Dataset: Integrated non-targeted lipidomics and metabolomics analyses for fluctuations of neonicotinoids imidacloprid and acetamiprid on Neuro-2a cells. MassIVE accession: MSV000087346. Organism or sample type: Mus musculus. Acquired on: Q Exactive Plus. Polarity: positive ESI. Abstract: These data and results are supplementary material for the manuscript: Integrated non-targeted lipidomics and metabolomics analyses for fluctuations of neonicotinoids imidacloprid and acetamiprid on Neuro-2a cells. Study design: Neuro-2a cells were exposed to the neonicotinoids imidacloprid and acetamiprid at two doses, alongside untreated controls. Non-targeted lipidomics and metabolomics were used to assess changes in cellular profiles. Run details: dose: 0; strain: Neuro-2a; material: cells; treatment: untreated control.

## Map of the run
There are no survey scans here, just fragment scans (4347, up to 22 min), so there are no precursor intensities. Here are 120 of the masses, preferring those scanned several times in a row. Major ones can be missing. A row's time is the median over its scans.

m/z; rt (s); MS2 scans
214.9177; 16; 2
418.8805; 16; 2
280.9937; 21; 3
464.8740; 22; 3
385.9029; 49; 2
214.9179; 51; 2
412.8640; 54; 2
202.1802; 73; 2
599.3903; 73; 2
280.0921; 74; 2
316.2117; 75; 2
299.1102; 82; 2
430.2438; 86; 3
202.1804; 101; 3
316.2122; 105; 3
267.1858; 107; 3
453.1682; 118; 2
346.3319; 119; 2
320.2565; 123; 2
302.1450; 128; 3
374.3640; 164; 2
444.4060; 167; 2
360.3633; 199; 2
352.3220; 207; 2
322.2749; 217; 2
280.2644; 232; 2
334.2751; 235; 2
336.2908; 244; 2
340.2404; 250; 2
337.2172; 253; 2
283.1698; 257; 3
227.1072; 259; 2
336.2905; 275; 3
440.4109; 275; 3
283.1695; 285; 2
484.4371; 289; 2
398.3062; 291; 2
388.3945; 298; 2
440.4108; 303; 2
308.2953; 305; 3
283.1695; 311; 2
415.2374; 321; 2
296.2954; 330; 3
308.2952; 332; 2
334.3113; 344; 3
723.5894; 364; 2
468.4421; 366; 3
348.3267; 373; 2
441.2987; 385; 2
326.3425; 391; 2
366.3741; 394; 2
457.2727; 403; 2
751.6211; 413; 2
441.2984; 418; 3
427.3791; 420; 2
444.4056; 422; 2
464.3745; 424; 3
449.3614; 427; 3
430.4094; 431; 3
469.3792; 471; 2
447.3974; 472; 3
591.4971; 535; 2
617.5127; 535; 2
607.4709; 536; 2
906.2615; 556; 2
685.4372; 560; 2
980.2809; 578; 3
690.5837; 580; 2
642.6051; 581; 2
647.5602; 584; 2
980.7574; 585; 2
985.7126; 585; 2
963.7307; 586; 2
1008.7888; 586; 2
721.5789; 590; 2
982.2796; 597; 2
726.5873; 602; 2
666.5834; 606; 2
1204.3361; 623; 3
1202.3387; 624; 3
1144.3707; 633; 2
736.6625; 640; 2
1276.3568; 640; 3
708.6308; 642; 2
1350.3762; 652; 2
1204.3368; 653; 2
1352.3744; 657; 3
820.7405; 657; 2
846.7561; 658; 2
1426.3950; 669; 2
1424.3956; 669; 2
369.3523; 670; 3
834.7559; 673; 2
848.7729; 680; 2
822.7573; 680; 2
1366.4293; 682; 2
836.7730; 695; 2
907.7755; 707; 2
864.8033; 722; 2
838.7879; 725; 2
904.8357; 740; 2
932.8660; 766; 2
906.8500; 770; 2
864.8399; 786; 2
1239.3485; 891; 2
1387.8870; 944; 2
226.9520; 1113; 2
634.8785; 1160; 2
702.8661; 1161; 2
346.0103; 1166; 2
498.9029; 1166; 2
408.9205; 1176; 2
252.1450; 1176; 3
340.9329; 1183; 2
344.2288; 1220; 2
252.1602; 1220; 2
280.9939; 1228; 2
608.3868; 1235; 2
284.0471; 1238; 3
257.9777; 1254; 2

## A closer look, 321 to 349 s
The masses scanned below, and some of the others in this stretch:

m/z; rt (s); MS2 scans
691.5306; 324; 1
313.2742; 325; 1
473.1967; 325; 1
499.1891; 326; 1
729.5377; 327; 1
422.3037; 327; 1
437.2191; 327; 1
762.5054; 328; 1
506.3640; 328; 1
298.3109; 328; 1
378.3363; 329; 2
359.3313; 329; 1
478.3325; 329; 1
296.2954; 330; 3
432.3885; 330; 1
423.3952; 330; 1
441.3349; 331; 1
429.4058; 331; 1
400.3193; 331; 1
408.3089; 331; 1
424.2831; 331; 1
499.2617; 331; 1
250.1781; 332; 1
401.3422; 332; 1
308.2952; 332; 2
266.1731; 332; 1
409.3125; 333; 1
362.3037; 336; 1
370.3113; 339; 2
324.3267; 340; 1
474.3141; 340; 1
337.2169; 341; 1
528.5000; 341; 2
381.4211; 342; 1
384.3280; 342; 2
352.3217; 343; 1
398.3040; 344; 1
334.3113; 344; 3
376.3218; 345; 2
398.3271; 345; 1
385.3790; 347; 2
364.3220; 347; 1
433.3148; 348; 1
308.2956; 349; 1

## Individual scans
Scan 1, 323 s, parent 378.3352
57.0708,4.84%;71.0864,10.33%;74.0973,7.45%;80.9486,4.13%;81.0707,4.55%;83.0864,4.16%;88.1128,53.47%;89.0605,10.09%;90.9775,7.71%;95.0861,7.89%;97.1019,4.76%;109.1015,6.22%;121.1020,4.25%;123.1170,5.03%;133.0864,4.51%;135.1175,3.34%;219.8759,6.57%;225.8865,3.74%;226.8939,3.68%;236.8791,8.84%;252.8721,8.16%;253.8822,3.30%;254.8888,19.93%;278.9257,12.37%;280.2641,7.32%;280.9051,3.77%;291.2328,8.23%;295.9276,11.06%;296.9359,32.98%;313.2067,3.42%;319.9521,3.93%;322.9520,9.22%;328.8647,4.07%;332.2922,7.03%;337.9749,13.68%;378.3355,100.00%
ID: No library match. Formula: undetermined. Low-mass fragments fit 135.1175 C10H15+, 121.1020 C9H13+, 109.1015 C8H13+, 97.1019 C7H13+, 95.0861 C7H11+, 89.0605 C4H9O2+, 88.1128 C5H14N+, 83.0864 C6H11+, 81.0707 C6H9+, 74.0973 C4H12N+, 71.0864 C5H11+, 57.0708 C4H9+. Commonly read as 89.0605 (polyethylene glycol unit), though other structures fit.

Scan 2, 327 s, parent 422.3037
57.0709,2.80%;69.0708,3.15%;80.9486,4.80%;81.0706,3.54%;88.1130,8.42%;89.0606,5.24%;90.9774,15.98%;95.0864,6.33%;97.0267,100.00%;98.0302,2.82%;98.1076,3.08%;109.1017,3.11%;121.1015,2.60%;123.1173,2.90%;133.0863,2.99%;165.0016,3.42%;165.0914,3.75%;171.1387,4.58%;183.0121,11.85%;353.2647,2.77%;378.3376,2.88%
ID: Ion formula probably C23H45KNO3+. This ion alone may not settle the call. Much of the strong signal is not assigned to this ion.

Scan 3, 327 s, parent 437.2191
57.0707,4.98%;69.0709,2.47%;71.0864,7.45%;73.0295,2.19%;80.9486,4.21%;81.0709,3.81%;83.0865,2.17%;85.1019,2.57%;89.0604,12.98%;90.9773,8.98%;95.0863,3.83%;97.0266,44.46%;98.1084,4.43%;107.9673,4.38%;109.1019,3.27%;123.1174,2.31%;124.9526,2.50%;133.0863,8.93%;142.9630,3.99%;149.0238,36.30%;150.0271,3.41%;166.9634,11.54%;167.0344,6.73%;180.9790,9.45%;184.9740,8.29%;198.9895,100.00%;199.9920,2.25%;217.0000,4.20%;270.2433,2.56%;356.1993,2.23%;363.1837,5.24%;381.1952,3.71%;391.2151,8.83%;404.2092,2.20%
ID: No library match. Formula: undetermined. Low-mass fragments fit 89.0604 C4H9O2+, 71.0864 C5H11+.

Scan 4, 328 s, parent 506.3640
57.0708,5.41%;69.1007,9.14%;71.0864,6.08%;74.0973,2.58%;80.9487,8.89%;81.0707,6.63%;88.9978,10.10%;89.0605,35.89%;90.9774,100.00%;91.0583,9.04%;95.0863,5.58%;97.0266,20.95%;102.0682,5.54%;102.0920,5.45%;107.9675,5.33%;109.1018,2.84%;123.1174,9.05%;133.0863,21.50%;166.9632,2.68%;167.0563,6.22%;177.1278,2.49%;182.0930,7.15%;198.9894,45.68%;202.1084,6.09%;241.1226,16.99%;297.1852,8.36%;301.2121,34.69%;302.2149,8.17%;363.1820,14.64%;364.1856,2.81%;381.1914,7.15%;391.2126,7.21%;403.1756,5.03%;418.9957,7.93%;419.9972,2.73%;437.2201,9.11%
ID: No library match. Formula: undetermined. Low-mass fragments fit 102.0920 C5H12NO+, 95.0863 C7H11+, 89.0605 C4H9O2+, 81.0707 C6H9+, 71.0864 C5H11+, 57.0708 C4H9+. Commonly read as 89.0605 (polyethylene glycol unit), though other structures fit.

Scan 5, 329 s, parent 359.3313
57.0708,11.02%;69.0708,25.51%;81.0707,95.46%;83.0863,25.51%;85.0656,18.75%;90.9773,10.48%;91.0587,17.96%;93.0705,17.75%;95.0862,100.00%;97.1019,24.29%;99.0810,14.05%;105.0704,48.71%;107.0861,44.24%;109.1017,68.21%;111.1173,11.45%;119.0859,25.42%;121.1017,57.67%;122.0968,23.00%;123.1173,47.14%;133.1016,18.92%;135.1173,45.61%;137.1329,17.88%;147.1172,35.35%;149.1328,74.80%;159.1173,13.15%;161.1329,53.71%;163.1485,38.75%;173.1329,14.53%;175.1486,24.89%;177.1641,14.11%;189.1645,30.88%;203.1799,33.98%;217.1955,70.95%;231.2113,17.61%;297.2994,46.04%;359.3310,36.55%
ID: The ion is C25H43O+.
Assigned peaks: 57.0708 C4H9+ | 69.0708 C5H9+ | 81.0707 C6H9+ | 83.0863 C6H11+ | 85.0656 C5H9O+ | 93.0705 C7H9+ | 95.0862 C7H11+ | 97.1019 C7H13+ | 99.0810 C6H11O+ | 105.0704 C8H9+ | 107.0861 C8H11+ | 109.1017 C8H13+ | 111.1173 C8H15+ | 119.0859 C9H11+ | 121.1017 C9H13+ | 133.1016 C10H13+ | 135.1173 C10H15+ | 137.1329 C10H17+ | 147.1172 C11H15+ | 149.1328 C11H17+ | 159.1173 C12H15+ | 161.1329 C12H17+ (loss of C13H26O) | 163.1485 C12H19+ (loss of C13H24O) | 173.1329 C13H17+ (loss of C12H26O) | 175.1486 C13H19+ (loss of C12H24O) | 177.1641 C13H21+ (loss of C12H22O) | 189.1645 C14H21+ (loss of C11H22O) | 203.1799 C15H23+ (loss of C10H20O) | 217.1955 C16H25+ (loss of C9H18O) | 231.2113 C17H27+ (loss of C8H16O) | 359.3310 precursor

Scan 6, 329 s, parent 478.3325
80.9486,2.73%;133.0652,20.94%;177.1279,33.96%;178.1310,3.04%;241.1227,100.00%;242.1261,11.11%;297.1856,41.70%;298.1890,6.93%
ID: [M+NH4]+ of C31H40O3; a weak lead is Cc1cc(Cc2cc(C)cc(C(C)(C)C)c2O)c(O)c(Cc2cc(C)cc(C(C)(C)C)c2O)c1 or something close to it.
Possible structures for C31H40O3 [M+NH4]+ (probability): 0.28 Cc1cc(Cc2cc(C)cc(C(C)(C)C)c2O)c(O)c(Cc2cc(C)cc(C(C)(C)C)c2O)c1 | 0.06 Cc1cc(Cc2cc(C)c(O)c(C(C)(C)C)c2)c(O)c(Cc2cc(C)c(O)c(C(C)(C)C)c2)c1 (in silico) | 0.66 none of these
Assigned peaks: 133.0652 C9H9O+ | 177.1279 C12H17O+ | 241.1227 C16H17O2+ | 297.1856 C20H25O2+ (loss of C11H19NO)

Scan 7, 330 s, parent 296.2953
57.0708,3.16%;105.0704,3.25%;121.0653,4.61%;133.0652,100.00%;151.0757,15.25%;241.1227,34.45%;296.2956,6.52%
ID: Ion formula probably C19H38NO+. This scan alone may not settle the call.

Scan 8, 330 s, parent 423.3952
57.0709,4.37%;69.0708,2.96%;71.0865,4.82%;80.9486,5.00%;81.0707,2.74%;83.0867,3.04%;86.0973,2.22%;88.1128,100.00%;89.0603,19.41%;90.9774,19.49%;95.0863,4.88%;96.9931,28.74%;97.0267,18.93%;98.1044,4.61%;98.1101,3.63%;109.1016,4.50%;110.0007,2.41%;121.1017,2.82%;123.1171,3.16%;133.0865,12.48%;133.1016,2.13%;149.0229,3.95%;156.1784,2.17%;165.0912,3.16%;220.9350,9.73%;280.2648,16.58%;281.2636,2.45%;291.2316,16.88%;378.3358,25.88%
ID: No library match. Formula: undetermined. Low-mass fragments fit 133.0865 C6H13O3+, 89.0603 C4H9O2+, 88.1128 C5H14N+. Commonly read as 89.0603 (polyethylene glycol unit), though other structures fit.

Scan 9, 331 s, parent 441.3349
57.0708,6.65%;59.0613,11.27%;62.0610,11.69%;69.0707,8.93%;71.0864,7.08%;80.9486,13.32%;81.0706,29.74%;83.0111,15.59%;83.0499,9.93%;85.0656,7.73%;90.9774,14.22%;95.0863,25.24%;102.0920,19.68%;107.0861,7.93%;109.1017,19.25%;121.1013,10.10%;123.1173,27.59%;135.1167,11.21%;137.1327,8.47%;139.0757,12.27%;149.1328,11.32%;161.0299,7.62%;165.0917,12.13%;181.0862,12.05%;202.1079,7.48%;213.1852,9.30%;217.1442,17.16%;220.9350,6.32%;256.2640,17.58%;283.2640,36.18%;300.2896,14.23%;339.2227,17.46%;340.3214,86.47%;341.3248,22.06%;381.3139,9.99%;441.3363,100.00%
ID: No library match. Candidate ion formulas, none certain: C24H45N2O5+ 0.10. Precursor loses C2H4O2 to 381.3139. Low-mass fragments fit 149.1328 C11H17+, 137.1327 C10H17+, 121.1013 C9H13+, 109.1017 C8H13+, 107.0861 C8H11+, 102.0920 C5H12NO+, 95.0863 C7H11+, 85.0656 C5H9O+, 83.0499 C5H7O+, 81.0706 C6H9+, 71.0864 C5H11+, 69.0707 C5H9+, 62.0610 C2H8NO+, 59.0613 C2H7N2+, 57.0708 C4H9+.

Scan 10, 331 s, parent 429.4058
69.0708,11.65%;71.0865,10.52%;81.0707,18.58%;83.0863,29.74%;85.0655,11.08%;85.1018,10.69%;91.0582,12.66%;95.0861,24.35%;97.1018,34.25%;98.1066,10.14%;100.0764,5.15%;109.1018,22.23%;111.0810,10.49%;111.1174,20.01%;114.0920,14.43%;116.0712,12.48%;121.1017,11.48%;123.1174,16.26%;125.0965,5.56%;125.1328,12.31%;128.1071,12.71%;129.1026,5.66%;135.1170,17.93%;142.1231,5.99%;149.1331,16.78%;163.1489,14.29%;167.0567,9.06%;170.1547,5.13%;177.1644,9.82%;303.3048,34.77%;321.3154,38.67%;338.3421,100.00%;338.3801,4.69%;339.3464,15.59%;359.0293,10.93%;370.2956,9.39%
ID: Ion formula probably C25H53N2O3+. This scan alone may not settle the call.
Assigned peaks: 69.0708 C5H9+ | 71.0865 C5H11+ | 81.0707 C6H9+ | 83.0863 C6H11+ | 85.0655 C5H9O+ | 85.1018 C6H13+ | 95.0861 C7H11+ | 97.1018 C7H13+ | 100.0764 C5H10NO+ | 109.1018 C8H13+ | 111.0810 C7H11O+ | 111.1174 C8H15+ | 114.0920 C6H12NO+ | 116.0712 C5H10NO2+ | 121.1017 C9H13+ | 125.0965 C8H13O+ | 125.1328 C9H17+ | 128.1071 C7H14NO+ | 129.1026 C6H13N2O+ | 135.1170 C10H15+ | 142.1231 C8H16NO+ | 149.1331 C11H17+ | 163.1489 C12H19+ | 170.1547 C10H20NO+ | 177.1644 C13H21+ | 303.3048 C22H39+ | 321.3154 C22H41O+ | 338.3421 C22H44NO+ (loss of C3H9NO2) | 338.3801 C23H48N+ (loss of C2H5NO3)

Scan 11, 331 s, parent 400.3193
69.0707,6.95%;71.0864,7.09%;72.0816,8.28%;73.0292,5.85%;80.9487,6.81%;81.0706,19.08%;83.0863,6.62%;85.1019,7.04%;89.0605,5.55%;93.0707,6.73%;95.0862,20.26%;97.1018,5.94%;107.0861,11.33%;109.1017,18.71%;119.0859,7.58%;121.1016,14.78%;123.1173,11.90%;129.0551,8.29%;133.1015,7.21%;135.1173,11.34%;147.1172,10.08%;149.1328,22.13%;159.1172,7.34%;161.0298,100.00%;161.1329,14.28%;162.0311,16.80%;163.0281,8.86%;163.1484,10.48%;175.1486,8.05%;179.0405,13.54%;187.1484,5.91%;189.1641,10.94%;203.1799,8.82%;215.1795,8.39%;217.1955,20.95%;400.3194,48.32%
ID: Likely formula C24H43NO2 ([M+Na]+, ion C24H43NNaO2+). This ion alone may not settle the call.
Assigned peaks: 69.0707 C5H9+ | 71.0864 C5H11+ | 72.0816 C4H10N+ | 73.0292 C3H5O2+ | 81.0706 C6H9+ | 83.0863 C6H11+ | 85.1019 C6H13+ | 93.0707 C7H9+ | 95.0862 C7H11+ | 97.1018 C7H13+ | 107.0861 C8H11+ | 109.1017 C8H13+ | 119.0859 C9H11+ | 121.1016 C9H13+ | 133.1015 C10H13+ | 135.1173 C10H15+ | 147.1172 C11H15+ | 149.1328 C11H17+ | 159.1172 C12H15+ | 161.1329 C12H17+ | 163.1484 C12H19+ | 175.1486 C13H19+ | 187.1484 C14H19+ | 189.1641 C14H21+ | 203.1799 C15H23+ (loss of C9H20NNaO2) | 217.1955 C16H25+ (loss of C8H18NNaO2) | 400.3194 precursor

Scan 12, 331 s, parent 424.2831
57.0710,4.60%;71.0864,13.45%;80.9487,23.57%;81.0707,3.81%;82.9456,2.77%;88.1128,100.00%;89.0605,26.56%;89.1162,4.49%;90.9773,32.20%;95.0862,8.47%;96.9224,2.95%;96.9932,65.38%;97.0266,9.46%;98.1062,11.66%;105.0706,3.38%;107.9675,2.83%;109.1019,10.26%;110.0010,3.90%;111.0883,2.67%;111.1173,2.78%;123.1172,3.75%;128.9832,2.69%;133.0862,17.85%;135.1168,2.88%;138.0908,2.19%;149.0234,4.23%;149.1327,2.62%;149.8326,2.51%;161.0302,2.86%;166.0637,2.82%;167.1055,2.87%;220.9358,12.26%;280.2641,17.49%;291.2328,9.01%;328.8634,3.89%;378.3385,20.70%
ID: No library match. Formula: undetermined. Low-mass fragments fit 109.1019 C8H13+, 95.0862 C7H11+, 89.0605 C4H9O2+, 88.1128 C5H14N+, 71.0864 C5H11+. Commonly read as 89.0605 (polyethylene glycol unit), though other structures fit.

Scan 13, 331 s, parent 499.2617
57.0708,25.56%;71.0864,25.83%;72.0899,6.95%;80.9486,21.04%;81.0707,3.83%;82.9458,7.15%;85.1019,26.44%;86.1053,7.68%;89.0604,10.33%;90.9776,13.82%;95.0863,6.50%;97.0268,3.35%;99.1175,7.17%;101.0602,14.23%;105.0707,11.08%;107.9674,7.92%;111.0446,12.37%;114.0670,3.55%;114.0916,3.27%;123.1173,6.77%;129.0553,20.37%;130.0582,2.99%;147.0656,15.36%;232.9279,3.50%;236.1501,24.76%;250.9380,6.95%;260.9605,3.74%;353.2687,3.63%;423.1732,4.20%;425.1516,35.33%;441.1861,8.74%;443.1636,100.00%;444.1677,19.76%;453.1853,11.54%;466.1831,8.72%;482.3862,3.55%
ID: Elutes with scan 6, and the two masses fit one molecule, C31H40O3, as [M+NH4]+ there and [M+K]+ here. That would make the ion C31H40KO3+.

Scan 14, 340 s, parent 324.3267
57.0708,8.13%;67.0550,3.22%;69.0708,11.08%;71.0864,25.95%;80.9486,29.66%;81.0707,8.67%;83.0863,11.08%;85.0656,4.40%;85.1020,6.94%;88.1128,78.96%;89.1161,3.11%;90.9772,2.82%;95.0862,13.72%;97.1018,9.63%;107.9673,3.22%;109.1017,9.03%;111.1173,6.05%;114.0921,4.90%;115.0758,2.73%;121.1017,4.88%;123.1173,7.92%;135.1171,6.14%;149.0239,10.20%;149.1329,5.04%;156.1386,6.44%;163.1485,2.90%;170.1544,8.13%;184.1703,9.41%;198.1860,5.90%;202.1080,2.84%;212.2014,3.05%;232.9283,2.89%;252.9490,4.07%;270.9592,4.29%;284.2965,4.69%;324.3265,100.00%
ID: The ion is C21H42NO+.
Assigned peaks: 57.0708 C4H9+ | 67.0550 C5H7+ | 69.0708 C5H9+ | 71.0864 C5H11+ | 81.0707 C6H9+ | 83.0863 C6H11+ | 85.0656 C5H9O+ | 85.1020 C6H13+ | 88.1128 C5H14N+ | 95.0862 C7H11+ | 97.1018 C7H13+ | 109.1017 C8H13+ | 111.1173 C8H15+ | 114.0921 C6H12NO+ | 121.1017 C9H13+ | 135.1171 C10H15+ | 149.1329 C11H17+ | 156.1386 C9H18NO+ (loss of C12H24) | 170.1544 C10H20NO+ (loss of C11H22) | 184.1703 C11H22NO+ (loss of C10H20) | 198.1860 C12H24NO+ (loss of C9H18) | 284.2965 C18H38NO+ (loss of C3H4) | 324.3265 precursor

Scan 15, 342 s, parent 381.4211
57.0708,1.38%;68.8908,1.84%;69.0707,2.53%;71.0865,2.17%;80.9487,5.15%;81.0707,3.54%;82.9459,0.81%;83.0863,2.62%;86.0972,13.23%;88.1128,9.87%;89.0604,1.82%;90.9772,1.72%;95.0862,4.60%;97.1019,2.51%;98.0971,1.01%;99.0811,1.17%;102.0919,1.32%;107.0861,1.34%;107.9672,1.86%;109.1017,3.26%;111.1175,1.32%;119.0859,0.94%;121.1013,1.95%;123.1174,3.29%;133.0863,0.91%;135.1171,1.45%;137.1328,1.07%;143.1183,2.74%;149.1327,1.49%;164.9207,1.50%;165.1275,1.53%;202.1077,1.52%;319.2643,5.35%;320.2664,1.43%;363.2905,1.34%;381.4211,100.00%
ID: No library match. Formula: undetermined. Low-mass fragments fit 149.1327 C11H17+, 137.1328 C10H17+, 135.1171 C10H15+, 121.1013 C9H13+, 119.0859 C9H11+, 111.1175 C8H15+, 109.1017 C8H13+, 107.0861 C8H11+, 102.0919 C5H12NO+, 99.0811 C6H11O+, 98.0971 C6H12N+, 97.1019 C7H13+, 95.0862 C7H11+, 89.0604 C4H9O2+, 88.1128 C5H14N+, 86.0972 C5H12N+, 83.0863 C6H11+, 81.0707 C6H9+, 71.0865 C5H11+, 69.0707 C5H9+, 57.0708 C4H9+. Commonly read as 86.0972 (leucine or isoleucine immonium), though other structures fit.

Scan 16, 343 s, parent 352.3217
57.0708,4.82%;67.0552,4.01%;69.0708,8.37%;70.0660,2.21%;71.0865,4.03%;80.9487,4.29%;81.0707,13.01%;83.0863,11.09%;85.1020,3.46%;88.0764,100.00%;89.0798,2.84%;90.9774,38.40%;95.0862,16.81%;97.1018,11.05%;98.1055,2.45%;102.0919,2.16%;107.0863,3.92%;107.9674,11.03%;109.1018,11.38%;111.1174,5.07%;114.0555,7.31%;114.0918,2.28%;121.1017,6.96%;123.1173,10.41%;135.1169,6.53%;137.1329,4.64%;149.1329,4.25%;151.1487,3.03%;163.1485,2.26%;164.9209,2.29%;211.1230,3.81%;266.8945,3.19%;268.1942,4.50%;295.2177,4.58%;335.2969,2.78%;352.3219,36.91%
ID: The ion is C22H42NO2+.
Assigned peaks: 57.0708 C4H9+ | 67.0552 C5H7+ | 69.0708 C5H9+ | 71.0865 C5H11+ | 81.0707 C6H9+ | 83.0863 C6H11+ | 88.0764 C4H10NO+ | 95.0862 C7H11+ | 97.1018 C7H13+ | 109.1018 C8H13+ | 111.1174 C8H15+ | 114.0555 C5H8NO2+ | 121.1017 C9H13+ | 135.1169 C10H15+ | 137.1329 C10H17+ | 149.1329 C11H17+ | 352.3219 precursor

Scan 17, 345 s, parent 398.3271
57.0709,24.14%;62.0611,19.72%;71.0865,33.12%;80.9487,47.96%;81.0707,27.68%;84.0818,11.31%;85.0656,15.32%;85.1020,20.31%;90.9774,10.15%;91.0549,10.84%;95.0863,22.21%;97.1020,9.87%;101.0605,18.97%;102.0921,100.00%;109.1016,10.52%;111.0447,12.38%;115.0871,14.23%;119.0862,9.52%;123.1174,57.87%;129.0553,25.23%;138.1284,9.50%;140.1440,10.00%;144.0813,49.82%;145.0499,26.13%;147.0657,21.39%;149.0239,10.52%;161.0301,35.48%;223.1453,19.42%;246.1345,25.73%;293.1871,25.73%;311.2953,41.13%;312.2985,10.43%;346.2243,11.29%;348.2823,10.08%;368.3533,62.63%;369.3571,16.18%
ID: Ion formula probably C23H44NO4+.
Assigned peaks: 57.0709 C4H9+ | 62.0611 C2H8NO+ | 71.0865 C5H11+ | 81.0707 C6H9+ | 84.0818 C5H10N+ | 85.0656 C5H9O+ | 85.1020 C6H13+ | 91.0549 C7H7+ | 95.0863 C7H11+ | 97.1020 C7H13+ | 101.0605 C5H9O2+ | 102.0921 C5H12NO+ | 109.1016 C8H13+ | 111.0447 C6H7O2+ | 119.0862 C9H11+ | 129.0553 C6H9O3+ | 138.1284 C9H16N+ | 140.1440 C9H18N+ | 144.0813 C10H10N+ | 145.0499 C6H9O4+ | 147.0657 C6H11O4+ | 311.2953 C20H39O2+ (loss of C3H5NO2)

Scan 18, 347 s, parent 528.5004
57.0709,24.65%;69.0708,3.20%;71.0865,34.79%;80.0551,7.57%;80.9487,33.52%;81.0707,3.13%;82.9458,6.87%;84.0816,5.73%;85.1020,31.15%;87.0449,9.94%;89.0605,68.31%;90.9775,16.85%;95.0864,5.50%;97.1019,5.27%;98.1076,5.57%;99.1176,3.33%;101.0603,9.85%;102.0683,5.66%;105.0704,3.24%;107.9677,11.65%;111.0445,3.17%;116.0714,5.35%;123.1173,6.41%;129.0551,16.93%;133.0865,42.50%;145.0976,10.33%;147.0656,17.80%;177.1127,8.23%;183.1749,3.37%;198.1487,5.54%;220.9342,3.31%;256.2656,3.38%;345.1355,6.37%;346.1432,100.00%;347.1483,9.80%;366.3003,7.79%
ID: The ion is C32H66NO4+. This ion alone may not settle the call.
Assigned peaks: 57.0709 C4H9+ | 71.0865 C5H11+ | 85.1020 C6H13+ | 87.0449 C4H7O2+ | 95.0864 C7H11+ | 97.1019 C7H13+ | 101.0603 C5H9O2+ | 129.0551 C6H9O3+ | 147.0656 C6H11O4+

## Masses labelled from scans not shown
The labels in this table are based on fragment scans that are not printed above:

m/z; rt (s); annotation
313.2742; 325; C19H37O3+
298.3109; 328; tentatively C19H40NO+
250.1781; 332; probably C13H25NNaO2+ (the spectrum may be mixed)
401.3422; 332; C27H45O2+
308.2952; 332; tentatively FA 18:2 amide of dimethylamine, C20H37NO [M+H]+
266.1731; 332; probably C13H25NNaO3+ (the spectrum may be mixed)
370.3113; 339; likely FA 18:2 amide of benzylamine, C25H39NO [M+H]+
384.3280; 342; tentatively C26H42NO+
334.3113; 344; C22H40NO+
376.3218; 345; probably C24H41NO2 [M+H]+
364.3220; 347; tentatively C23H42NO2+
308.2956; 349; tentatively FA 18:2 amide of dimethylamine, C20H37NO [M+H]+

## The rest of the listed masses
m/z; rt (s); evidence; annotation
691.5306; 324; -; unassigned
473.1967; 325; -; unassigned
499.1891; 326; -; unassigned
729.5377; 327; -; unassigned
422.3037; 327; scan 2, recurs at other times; tentatively C23H45KNO3+ (the spectrum may be mixed) (perhaps background, or a peak's tail)
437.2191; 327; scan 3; unassigned
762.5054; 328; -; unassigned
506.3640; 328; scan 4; unassigned
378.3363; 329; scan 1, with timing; probably [M+H]+ of the molecule that gives 400.3193 (C24H43NO2)
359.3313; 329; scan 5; C25H43O+
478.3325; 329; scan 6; tentatively Cc1cc(Cc2cc(C)cc(C(C)(C)C)c2O)c(O)c(Cc2cc(C)cc(C(C)(C)C)c2O)c1 or an isomer, C31H40O3 [M+NH4]+, usually a lab contaminant
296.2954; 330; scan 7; tentatively C19H38NO+
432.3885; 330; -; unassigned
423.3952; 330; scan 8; unassigned
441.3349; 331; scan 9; unassigned
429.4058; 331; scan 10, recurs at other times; tentatively C25H53N2O3+ (perhaps background, or a peak's tail)
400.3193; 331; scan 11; probably C24H43NO2 [M+Na]+
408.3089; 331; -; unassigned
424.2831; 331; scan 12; unassigned
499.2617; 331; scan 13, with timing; probably [M+K]+ of the molecule that gives 478.3325 (C31H40O3), usually a lab contaminant
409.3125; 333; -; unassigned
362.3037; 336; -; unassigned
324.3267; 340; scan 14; C21H42NO+
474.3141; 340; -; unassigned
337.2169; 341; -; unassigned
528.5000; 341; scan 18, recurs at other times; probably C32H66NO4+ (perhaps background, or a peak's tail)
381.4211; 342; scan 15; unassigned
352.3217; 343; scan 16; C22H42NO2+
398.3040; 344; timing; probably [M+Na]+ of the molecule that gives 376.3218 (C24H41NO2)
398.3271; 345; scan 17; tentatively C23H44NO4+
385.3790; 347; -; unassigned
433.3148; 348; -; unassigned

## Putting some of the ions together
- At 329 s, 2 masses probably come from one molecule, tentatively Cc1cc(Cc2cc(C)cc(C(C)(C)C)c2O)c(O)c(Cc2cc(C)cc(C(C)(C)C)c2O)c1 or an isomer (C31H40O3), usually a lab contaminant: 478.3325 [M+NH4]+ and 499.2617 [M+K]+.
- At 331 s, 2 masses probably come from one molecule, C24H43NO2: 400.3193 [M+Na]+ and 378.3363 [M+H]+.
- At 345 s, 2 masses probably come from one molecule, C24H41NO2: 376.3218 [M+H]+ and 398.3040 [M+Na]+.